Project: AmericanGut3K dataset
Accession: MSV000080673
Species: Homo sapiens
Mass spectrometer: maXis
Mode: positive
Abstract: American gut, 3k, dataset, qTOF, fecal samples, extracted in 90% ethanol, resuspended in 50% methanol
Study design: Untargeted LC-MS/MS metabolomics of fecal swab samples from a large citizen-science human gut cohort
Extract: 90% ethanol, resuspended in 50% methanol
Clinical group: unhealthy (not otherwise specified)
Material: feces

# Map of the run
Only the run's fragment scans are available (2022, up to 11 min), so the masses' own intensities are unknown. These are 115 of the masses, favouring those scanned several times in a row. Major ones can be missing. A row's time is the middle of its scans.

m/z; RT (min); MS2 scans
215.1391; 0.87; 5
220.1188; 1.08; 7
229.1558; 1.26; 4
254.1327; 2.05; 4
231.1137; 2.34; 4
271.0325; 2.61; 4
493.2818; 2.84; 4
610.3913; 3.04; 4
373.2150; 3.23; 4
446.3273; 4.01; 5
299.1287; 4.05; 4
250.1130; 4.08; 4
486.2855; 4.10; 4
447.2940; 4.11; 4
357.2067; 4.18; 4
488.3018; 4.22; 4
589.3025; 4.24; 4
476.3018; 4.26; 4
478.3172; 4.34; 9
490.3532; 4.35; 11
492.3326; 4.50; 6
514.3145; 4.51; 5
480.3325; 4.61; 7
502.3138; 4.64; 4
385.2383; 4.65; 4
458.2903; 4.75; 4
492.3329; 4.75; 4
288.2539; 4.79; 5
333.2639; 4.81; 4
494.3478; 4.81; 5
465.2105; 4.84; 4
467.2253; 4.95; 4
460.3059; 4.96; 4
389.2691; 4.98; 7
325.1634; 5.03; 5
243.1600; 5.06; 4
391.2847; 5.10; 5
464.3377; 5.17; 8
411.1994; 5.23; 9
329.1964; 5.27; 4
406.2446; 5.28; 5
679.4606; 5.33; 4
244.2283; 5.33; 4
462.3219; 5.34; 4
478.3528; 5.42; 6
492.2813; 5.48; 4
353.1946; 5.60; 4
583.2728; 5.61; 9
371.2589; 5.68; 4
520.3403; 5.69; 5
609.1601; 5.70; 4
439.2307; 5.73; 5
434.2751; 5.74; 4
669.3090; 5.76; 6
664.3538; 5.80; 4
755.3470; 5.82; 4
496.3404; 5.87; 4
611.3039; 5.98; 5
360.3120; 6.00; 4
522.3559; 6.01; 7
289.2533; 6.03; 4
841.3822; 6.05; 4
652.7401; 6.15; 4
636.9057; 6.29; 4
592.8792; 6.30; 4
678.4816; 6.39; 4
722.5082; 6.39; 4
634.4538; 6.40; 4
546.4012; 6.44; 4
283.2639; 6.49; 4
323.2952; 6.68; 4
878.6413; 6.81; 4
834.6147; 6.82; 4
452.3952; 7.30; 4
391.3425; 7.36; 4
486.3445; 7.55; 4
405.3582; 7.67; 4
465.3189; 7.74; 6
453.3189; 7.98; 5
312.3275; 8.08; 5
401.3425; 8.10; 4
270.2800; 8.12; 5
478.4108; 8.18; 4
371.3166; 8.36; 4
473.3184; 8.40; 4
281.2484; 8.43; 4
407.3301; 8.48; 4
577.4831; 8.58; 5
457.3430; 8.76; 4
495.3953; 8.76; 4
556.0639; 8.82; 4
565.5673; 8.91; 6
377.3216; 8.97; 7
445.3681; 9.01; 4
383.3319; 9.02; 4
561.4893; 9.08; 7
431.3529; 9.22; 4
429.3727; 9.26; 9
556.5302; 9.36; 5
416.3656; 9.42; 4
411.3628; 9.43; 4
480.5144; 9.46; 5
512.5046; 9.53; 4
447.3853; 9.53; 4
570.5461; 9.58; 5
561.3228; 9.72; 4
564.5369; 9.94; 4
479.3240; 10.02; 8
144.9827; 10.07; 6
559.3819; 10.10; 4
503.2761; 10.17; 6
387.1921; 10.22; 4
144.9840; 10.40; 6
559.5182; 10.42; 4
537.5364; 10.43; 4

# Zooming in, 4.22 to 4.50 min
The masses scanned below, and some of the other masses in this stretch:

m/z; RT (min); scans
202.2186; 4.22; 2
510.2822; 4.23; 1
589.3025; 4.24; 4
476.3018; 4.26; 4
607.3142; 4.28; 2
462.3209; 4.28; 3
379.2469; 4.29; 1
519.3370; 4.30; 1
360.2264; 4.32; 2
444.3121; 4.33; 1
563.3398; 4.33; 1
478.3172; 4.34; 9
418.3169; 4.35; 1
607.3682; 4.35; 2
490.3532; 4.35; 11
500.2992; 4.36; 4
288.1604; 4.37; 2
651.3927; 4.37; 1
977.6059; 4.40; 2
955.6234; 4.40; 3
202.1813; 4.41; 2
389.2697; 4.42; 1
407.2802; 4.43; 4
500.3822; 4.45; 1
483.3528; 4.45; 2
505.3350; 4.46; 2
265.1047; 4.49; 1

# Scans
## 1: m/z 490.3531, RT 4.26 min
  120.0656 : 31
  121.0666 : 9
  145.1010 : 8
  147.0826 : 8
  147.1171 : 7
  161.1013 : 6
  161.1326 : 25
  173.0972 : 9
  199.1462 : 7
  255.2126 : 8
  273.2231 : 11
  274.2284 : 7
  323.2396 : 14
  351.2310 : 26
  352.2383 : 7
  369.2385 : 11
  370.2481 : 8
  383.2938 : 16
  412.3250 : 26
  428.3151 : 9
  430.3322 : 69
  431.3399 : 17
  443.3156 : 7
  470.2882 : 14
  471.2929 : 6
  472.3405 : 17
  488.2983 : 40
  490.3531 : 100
The ion is C29H48NO5+. Estimated probability 0.97. Likely class: Steroids and steroid derivatives.
Chance of each structure for C29H47NO5 [M+H]+:
CC(=O)OC1CC2C3CCC4C(=O)C(O)CCC4(C)C3CCC2(C)C1C(C)C1NCC(C)CC1O 14%
something else 86%
Fragment ions:
490.3531 C29H48NO5+ (precursor)
443.3156 C28H43O4+ loss of CH5NO
431.3399 C27H45NO3+•
430.3322 C27H44NO3+ loss of C2H4O2
412.3250 C27H42NO2+ loss of C2H6O3
273.2231 C19H29O+
255.2126 C19H27+
173.0972 C12H13O+
161.1326 C12H17+
147.1171 C11H15+
145.1010 C11H13+
120.0656 C4H10NO3+

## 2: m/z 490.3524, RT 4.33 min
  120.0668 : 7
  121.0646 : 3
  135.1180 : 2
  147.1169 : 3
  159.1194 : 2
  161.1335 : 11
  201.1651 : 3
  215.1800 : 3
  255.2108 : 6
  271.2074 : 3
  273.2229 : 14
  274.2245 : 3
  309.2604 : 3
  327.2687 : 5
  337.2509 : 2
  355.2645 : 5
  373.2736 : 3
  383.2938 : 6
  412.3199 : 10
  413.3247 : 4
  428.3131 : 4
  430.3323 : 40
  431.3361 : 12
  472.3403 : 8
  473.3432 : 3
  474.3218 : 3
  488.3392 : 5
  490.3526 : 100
C29H48NO5+; most likely C29H47NO5 as [M+H]+. No structure assigned. Estimated probability 0.91. Likely class: Steroids and steroid derivatives.
Fragment ions:
490.3526 C29H48NO5+ (precursor)
474.3218 C28H44NO5+ loss of CH4
430.3323 C27H44NO3+ loss of C2H4O2
373.2736 C24H37O3+ loss of C5H11NO2
355.2645 C24H35O2+ loss of C5H13NO3
327.2687 C23H35O+ loss of C6H13NO4
309.2604 C23H33+ loss of C6H15NO5
273.2229 C19H29O+
271.2074 C19H27O+
255.2108 C19H27+
215.1800 C16H23+
201.1651 C15H21+
161.1335 C12H17+
147.1169 C11H15+
135.1180 C10H15+
121.0646 C8H9O+
120.0668 C4H10NO3+

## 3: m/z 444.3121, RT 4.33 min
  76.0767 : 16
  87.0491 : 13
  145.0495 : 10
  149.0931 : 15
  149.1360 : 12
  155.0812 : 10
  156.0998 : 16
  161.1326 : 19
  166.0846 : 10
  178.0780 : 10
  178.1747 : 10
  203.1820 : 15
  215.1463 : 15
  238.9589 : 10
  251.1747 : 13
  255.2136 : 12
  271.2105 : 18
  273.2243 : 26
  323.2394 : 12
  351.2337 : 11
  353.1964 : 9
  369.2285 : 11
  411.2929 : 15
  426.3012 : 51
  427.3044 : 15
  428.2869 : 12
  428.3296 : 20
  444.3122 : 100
Tentative composition C27H42NO4+.

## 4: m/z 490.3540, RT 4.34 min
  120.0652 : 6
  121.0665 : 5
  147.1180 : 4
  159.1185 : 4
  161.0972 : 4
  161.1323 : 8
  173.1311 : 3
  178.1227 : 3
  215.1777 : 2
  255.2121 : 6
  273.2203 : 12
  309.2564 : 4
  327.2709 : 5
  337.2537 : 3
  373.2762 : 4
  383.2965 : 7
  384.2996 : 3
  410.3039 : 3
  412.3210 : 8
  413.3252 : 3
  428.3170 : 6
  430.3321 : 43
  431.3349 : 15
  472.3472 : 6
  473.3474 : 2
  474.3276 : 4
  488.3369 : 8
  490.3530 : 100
C29H48NO5+; most likely C29H47NO5 as [M+H]+. No structure assigned. Estimated probability 0.92. Likely class: Steroids and steroid derivatives.
Fragment ions:
490.3530 C29H48NO5+ (precursor)
472.3472 C29H46NO4+ loss of H2O
430.3321 C27H44NO3+ loss of C2H4O2
428.3170 C27H42NO3+ loss of C2H6O2
383.2965 C26H39O2+ loss of C3H9NO3
373.2762 C24H37O3+ loss of C5H11NO2
327.2709 C23H35O+ loss of C6H13NO4
255.2121 C19H27+
178.1227 C11H16NO+
161.0972 C11H13O+
159.1185 C12H15+
147.1180 C11H15+
120.0652 C4H10NO3+

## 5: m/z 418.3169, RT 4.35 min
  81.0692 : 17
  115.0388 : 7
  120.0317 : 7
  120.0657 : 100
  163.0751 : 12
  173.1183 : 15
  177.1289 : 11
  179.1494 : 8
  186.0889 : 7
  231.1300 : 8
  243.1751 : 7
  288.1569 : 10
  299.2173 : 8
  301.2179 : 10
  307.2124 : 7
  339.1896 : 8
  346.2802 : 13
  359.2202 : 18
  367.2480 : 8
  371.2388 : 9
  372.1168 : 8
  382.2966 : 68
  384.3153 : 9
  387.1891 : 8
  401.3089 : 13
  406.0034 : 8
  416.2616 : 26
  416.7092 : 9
Tentative composition C22H44NO6+. Estimated probability 0.61.
Fragment ions:
382.2966 C22H40NO4+ loss of 2 H2O
307.2124 C15H31O6+ loss of C7H13N
301.2179 C20H29O2+
177.1289 C12H17O+
173.1183 C9H17O3+
120.0657 C4H10NO3+
115.0388 C5H7O3+

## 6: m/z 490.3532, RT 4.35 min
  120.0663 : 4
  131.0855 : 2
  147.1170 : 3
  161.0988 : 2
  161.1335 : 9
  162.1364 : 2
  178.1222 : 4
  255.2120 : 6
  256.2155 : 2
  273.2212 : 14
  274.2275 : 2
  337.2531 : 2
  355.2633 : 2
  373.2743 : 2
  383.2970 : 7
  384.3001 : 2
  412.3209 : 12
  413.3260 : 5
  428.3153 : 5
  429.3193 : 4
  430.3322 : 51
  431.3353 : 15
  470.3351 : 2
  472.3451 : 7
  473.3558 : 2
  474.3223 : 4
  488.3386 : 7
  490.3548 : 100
The ion is C29H48NO5+. Estimated probability 1.00. Likely class: Steroids and steroid derivatives.
Fragment ions:
490.3548 C29H48NO5+ (precursor)
474.3223 C28H44NO5+ loss of CH4
472.3451 C29H46NO4+ loss of H2O
430.3322 C27H44NO3+ loss of C2H4O2
383.2970 C26H39O2+ loss of C3H9NO3
373.2743 C24H37O3+ loss of C5H11NO2
355.2633 C24H35O2+ loss of C5H13NO3
273.2212 C19H29O+
255.2120 C19H27+
161.1335 C12H17+
147.1170 C11H15+
120.0663 C4H10NO3+

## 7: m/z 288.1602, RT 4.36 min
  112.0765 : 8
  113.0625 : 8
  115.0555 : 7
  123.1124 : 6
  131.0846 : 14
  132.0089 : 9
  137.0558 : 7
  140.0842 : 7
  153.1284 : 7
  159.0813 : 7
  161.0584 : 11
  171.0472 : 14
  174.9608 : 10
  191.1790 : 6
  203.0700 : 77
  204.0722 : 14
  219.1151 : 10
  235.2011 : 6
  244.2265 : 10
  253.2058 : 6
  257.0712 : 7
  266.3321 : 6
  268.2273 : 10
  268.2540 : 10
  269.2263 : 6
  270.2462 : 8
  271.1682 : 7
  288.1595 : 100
C17H22NO3+; most likely C17H21NO3 as [M+H]+. No structure assigned.

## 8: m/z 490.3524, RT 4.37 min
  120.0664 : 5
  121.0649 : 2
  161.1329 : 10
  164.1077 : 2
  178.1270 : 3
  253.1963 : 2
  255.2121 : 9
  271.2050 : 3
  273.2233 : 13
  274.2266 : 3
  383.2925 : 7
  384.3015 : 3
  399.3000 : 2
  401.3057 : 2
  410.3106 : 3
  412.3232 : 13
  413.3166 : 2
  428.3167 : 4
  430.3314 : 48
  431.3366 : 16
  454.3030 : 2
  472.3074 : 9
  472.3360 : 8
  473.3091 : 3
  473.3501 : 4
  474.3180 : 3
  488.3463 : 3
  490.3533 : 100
C29H48NO5+; most likely C29H47NO5 as [M+H]+. No structure assigned. Estimated probability 0.89. Likely class: Steroids and steroid derivatives.
Chance of each structure for C29H47NO5 [M+H]+:
CC(=O)OC1CC(CO)CNC12OC1CC3C4CCC5CC(O)CCC5(C)C4CCC3(C)C1C2C (in silico) 15%
CC(=O)OC1CCC2(C)C(CCC3C2CCC2(C)C3CC3OC4(NCC(CO)CC4O)C(C)C32)C1 (in silico) 3%
something else 82%
Fragment ions:
430.3314 C27H44NO3+ loss of C2H4O2
428.3167 C27H42NO3+ loss of C2H6O2
412.3232 C27H42NO2+ loss of C2H6O3
401.3057 C26H41O3+ loss of C3H7NO2
273.2233 C19H29O+
255.2121 C19H27+
253.1963 C19H25+
164.1077 C10H14NO+
161.1329 C12H17+
121.0649 C8H9O+
120.0664 C4H10NO3+

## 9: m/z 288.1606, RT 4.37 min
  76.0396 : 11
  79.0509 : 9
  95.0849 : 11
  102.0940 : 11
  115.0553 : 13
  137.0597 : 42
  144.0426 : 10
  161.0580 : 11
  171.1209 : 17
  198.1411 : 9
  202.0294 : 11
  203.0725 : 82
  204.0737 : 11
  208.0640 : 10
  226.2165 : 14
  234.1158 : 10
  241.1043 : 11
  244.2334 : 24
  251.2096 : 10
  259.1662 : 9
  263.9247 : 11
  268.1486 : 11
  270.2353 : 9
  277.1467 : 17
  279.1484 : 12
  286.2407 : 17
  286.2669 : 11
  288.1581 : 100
Low-mass fragments fit 115.0553 C9H7+, 76.0396 C2H6NO2+. Tentative formulas, best first: C17H22NO3+ 0.11.

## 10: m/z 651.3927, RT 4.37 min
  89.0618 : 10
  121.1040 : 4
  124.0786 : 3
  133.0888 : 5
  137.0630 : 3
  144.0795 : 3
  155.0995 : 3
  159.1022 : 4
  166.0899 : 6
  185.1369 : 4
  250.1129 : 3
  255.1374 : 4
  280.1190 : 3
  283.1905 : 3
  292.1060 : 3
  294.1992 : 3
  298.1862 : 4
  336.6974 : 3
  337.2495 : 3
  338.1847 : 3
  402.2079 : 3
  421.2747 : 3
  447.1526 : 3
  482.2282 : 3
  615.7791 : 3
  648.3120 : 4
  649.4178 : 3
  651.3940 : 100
Tentative composition C30H60NaO13+. This ion alone may not settle the call.

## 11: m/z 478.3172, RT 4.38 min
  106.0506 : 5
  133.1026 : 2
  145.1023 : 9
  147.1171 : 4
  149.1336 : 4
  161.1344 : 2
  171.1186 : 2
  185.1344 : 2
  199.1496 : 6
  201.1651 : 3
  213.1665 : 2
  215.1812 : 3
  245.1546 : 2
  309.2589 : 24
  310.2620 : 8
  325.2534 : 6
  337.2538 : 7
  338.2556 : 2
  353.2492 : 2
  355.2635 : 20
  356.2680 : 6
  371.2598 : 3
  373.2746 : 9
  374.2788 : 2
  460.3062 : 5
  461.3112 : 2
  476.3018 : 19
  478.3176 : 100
C27H44NO6+; most likely C27H43NO6 as [M+H]+. No structure assigned. Estimated probability 0.98. Likely class: Steroids and steroid derivatives.
Chance of each structure for C27H43NO6 [M+H]+:
CC(CCC(=O)NC(CO)C(=O)O)C1CCC2C3CCC4CC(O)CCC4(C)C3CC(=O)C12C (in silico) 16%
something else 84%
Fragment ions:
478.3176 C27H44NO6+ (precursor)
460.3062 C27H42NO5+ loss of H2O
373.2746 C24H37O3+ loss of C3H7NO3
371.2598 C24H35O3+ loss of C3H9NO3
355.2635 C24H35O2+ loss of C3H9NO4
353.2492 C24H33O2+
337.2538 C24H33O+
325.2534 C23H33O+ loss of C4H11NO5
309.2589 C23H33+ loss of C4H11NO6
245.1546 C16H21O2+
215.1812 C16H23+
201.1651 C15H21+
199.1496 C15H19+
185.1344 C14H17+
171.1186 C13H15+
161.1344 C12H17+
149.1336 C11H17+
147.1171 C11H15+
145.1023 C11H13+
106.0506 C3H8NO3+

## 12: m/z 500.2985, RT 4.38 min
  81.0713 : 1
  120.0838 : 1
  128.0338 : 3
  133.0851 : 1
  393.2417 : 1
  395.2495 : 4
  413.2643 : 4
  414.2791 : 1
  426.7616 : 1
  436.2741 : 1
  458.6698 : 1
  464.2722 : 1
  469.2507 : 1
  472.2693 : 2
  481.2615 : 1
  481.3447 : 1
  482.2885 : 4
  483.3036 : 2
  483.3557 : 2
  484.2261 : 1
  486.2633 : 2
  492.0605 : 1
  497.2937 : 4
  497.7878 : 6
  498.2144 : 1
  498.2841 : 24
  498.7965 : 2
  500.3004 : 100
Elutes with scan 11, and together they fit one molecule, C27H43NO6, as [M+H]+ there and [M+Na]+ here. The ion is then C27H43NNaO6+.

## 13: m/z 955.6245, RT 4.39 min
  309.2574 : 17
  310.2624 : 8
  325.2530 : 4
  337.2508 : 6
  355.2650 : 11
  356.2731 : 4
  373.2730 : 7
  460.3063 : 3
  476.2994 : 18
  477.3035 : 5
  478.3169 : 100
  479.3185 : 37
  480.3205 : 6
Elutes with scan 11, and the two masses fit one molecule, C27H43NO6, as [M+H]+ there and [2M+H]+ here. That would make the ion C54H87N2O12+.
Fragment ions:
478.3169 C27H44NO6+
476.2994 C34H38NO+
373.2730 C19H37N2O5+
355.2650 C24H35O2+
337.2508 C19H33N2O3+
325.2530 C23H33O+
309.2574 C23H33+

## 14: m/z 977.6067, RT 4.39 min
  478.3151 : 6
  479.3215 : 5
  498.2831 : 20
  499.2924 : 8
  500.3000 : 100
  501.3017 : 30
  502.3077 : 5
Elutes with scan 11, and the two masses fit one molecule, C27H43NO6, as [M+H]+ there and [2M+Na]+ here. That would make the ion C54H86N2NaO12+.

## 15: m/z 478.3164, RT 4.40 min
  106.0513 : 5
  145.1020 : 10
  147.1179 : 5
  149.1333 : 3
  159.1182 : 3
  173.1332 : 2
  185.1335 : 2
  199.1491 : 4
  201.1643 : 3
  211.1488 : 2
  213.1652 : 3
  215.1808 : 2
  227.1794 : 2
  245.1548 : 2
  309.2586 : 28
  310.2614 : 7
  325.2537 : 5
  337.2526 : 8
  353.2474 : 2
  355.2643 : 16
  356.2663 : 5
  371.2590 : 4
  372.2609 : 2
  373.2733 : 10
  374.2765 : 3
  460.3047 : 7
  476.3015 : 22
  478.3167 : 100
C27H44NO6+; most likely C27H43NO6 as [M+H]+. No structure assigned. Estimated probability 0.98. Likely class: Steroids and steroid derivatives.
Chance of each structure for C27H43NO6 [M+H]+:
CC(CCC(=O)NC(CO)C(=O)O)C1CCC2C3CCC4CC(O)CCC4(C)C3CC(=O)C12C (in silico) 16%
something else 84%
Fragment ions:
478.3167 C27H44NO6+ (precursor)
371.2590 C24H35O3+ loss of C3H9NO3
355.2643 C24H35O2+ loss of C3H9NO4
353.2474 C24H33O2+
337.2526 C24H33O+
325.2537 C23H33O+ loss of C4H11NO5
309.2586 C23H33+ loss of C4H11NO6
245.1548 C16H21O2+
227.1794 C17H23+
215.1808 C16H23+
213.1652 C16H21+
211.1488 C16H19+
201.1643 C15H21+
199.1491 C15H19+
185.1335 C14H17+
173.1332 C13H17+
159.1182 C12H15+
149.1333 C11H17+
147.1179 C11H15+
145.1020 C11H13+
106.0513 C3H8NO3+

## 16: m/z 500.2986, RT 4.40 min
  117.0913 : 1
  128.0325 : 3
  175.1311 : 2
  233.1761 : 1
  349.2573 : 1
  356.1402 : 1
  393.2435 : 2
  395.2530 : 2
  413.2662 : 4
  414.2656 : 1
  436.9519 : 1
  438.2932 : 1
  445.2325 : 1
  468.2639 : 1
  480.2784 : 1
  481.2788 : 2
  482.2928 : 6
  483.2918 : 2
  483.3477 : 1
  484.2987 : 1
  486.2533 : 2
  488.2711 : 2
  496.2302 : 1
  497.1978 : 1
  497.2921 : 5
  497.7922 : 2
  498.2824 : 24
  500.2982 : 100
Appears at about the same time as scan 11, and the two masses fit one molecule, C27H43NO6, as [M+H]+ there and [M+Na]+ here. So this ion is probably C27H43NNaO6+.

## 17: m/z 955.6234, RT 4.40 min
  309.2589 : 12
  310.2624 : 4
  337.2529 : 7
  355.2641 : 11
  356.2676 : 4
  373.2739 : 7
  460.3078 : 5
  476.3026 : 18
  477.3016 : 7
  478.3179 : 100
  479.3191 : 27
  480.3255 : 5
Comes out with scan 11, and together they fit one molecule, C27H43NO6, as [M+H]+ there and [2M+H]+ here. The ion is then C54H87N2O12+.
Fragment ions:
478.3179 C27H44NO6+
476.3026 C27H42NO6+
460.3078 C27H42NO5+
355.2641 C24H35O2+
337.2529 C24H33O+
309.2589 C23H33+

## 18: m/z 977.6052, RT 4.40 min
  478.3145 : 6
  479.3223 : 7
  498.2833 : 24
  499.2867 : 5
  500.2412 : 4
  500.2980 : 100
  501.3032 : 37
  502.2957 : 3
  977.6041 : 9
Elutes with scan 11, and the two masses fit one molecule, C27H43NO6, as [M+H]+ there and [2M+Na]+ here. So this ion is probably C54H86N2NaO12+.
Fragment ions:
977.6041 C54H86N2NaO12+ (precursor)
479.3223 C24H47O9+

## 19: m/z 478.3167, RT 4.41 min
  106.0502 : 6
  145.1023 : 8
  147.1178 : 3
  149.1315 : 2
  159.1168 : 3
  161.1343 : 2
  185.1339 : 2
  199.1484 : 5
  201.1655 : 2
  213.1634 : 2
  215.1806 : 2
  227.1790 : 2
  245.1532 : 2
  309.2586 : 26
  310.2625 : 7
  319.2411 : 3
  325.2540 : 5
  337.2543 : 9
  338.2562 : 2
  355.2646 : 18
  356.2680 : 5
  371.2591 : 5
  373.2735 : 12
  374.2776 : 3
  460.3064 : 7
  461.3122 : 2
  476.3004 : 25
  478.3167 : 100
C27H44NO6+; most likely C27H43NO6 as [M+H]+. No structure assigned. Estimated probability 0.98. Likely class: Steroids and steroid derivatives.
Chance of each structure for C27H43NO6 [M+H]+:
CC(CCC(=O)NC(CO)C(=O)O)C1CCC2C3CCC4CC(O)CCC4(C)C3CC(=O)C12C (in silico) 16%
something else 84%
Fragment ions:
478.3167 C27H44NO6+ (precursor)
460.3064 C27H42NO5+ loss of H2O
373.2735 C24H37O3+ loss of C3H7NO3
371.2591 C24H35O3+ loss of C3H9NO3
355.2646 C24H35O2+ loss of C3H9NO4
337.2543 C24H33O+
325.2540 C23H33O+ loss of C4H11NO5
309.2586 C23H33+ loss of C4H11NO6
215.1806 C16H23+
201.1655 C15H21+
199.1484 C15H19+
185.1339 C14H17+
161.1343 C12H17+
159.1168 C12H15+
147.1178 C11H15+
145.1023 C11H13+
106.0502 C3H8NO3+

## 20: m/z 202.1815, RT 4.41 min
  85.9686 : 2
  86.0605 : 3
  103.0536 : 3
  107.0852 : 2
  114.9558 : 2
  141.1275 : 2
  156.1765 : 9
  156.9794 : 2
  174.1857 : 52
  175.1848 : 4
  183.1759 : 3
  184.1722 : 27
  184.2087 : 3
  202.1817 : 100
C11H24NO2+; most likely C11H23NO2 as [M+H]+. No structure assigned. A better scan would help confirm this. Estimated probability 0.75.
Fragment ions:
202.1817 C11H24NO2+ (precursor)
174.1857 C10H24NO+ loss of CO
156.1765 C10H22N+ loss of CH2O2
86.0605 C4H8NO+ loss of C7H16O

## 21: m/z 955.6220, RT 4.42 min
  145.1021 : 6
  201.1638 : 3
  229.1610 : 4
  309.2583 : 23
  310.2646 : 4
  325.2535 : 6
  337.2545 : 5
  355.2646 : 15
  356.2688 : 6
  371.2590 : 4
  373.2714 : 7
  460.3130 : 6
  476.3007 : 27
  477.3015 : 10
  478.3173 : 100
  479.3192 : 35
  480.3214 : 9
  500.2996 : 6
Comes out with scan 11, and the two masses fit one molecule, C27H43NO6, as [M+H]+ there and [2M+H]+ here. That would make the ion C54H87N2O12+.
Fragment ions:
500.2996 C36H38NO+
478.3173 C27H44NO6+
373.2714 C19H37N2O5+
371.2590 C24H35O3+
355.2646 C24H35O2+
337.2545 C24H33O+
325.2535 C23H33O+
309.2583 C23H33+
145.1021 C11H13+

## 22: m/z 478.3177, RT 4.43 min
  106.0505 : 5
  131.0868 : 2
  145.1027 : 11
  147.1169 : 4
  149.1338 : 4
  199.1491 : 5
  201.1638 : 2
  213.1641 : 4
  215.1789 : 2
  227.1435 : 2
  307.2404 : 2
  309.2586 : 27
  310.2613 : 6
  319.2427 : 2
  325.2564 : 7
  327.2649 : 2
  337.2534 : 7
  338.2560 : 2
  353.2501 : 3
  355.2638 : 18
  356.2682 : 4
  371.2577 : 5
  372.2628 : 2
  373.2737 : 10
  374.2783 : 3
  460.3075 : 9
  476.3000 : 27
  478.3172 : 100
C27H44NO6+; most likely C27H43NO6 as [M+H]+. No structure assigned. Estimated probability 0.98. Likely class: Steroids and steroid derivatives.
Chance of each structure for C27H43NO6 [M+H]+:
CC(CCC(=O)NC(CO)C(=O)O)C1CCC2C3CCC4CC(O)CCC4(C)C3CC(=O)C12C (in silico) 16%
something else 84%
Fragment ions:
478.3172 C27H44NO6+ (precursor)
460.3075 C27H42NO5+ loss of H2O
373.2737 C24H37O3+ loss of C3H7NO3
371.2577 C24H35O3+ loss of C3H9NO3
355.2638 C24H35O2+ loss of C3H9NO4
353.2501 C24H33O2+
337.2534 C24H33O+
325.2564 C23H33O+ loss of C4H11NO5
319.2427 C24H31+
309.2586 C23H33+ loss of C4H11NO6
227.1435 C16H19O+
213.1641 C16H21+
201.1638 C15H21+
199.1491 C15H19+
149.1338 C11H17+
147.1169 C11H15+
145.1027 C11H13+
131.0868 C10H11+
106.0505 C3H8NO3+

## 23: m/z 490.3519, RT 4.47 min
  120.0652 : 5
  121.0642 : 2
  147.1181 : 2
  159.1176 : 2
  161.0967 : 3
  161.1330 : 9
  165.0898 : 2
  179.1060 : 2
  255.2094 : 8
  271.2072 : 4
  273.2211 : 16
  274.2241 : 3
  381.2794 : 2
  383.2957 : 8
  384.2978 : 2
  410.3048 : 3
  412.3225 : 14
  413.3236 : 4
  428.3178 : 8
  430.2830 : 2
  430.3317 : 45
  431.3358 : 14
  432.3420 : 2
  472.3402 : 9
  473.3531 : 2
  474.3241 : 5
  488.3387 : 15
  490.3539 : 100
C29H48NO5+; most likely C29H47NO5 as [M+H]+. No structure assigned. Estimated probability 0.94. Likely class: Steroids and steroid derivatives.
Fragment ions:
490.3539 C29H48NO5+ (precursor)
474.3241 C28H44NO5+ loss of CH4
430.3317 C27H44NO3+ loss of C2H4O2
428.3178 C27H42NO3+ loss of C2H6O2
412.3225 C27H42NO2+ loss of C2H6O3
383.2957 C26H39O2+ loss of C3H9NO3
381.2794 C26H37O2+
273.2211 C19H29O+
271.2072 C19H27O+
161.1330 C12H17+
161.0967 C11H13O+
159.1176 C12H15+
120.0652 C4H10NO3+

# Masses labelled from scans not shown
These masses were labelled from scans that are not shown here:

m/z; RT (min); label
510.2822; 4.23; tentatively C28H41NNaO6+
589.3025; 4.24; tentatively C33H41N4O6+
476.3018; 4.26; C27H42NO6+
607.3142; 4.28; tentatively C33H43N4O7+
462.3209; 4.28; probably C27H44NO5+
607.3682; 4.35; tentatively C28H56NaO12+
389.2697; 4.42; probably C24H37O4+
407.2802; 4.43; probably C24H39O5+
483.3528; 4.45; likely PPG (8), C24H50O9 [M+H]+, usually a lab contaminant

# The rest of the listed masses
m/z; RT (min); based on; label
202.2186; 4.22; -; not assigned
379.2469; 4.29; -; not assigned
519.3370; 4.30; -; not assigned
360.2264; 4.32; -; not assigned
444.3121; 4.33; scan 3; tentatively C27H42NO4+
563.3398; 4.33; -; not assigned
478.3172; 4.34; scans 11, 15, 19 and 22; probably C27H43NO6 [M+H]+
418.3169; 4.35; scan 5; tentatively C22H44NO6+
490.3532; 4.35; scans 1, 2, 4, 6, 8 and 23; probably C29H47NO5 [M+H]+
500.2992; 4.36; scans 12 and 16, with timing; probably [M+Na]+ of the molecule that gives 478.3172 (C27H43NO6)
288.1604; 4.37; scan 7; probably C17H21NO3 [M+H]+
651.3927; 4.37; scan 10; tentatively C30H60NaO13+
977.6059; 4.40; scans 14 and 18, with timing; probably [2M+Na]+ of the molecule that gives 478.3172 (C27H43NO6)
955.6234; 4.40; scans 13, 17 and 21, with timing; probably [2M+H]+ of the molecule that gives 478.3172 (C27H43NO6)
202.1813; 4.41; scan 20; probably C11H23NO2 [M+H]+
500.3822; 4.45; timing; probably [M+NH4]+ of the molecule that gives 483.3528 (likely PPG (8)), usually a lab contaminant
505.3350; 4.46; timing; probably [M+Na]+ of the molecule that gives 483.3528 (likely PPG (8)), usually a lab contaminant
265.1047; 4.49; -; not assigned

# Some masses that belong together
- At 4.34 min, 4 masses probably come from one molecule, C27H43NO6: 478.3172 [M+H]+, 500.2992 [M+Na]+, 955.6234 [2M+H]+ and 977.6059 [2M+Na]+.
- At 4.45 min, 3 masses probably come from one molecule, likely PPG (8) (C24H50O9), usually a lab contaminant: 483.3528 [M+H]+, 505.3350 [M+Na]+ and 500.3822 [M+NH4]+.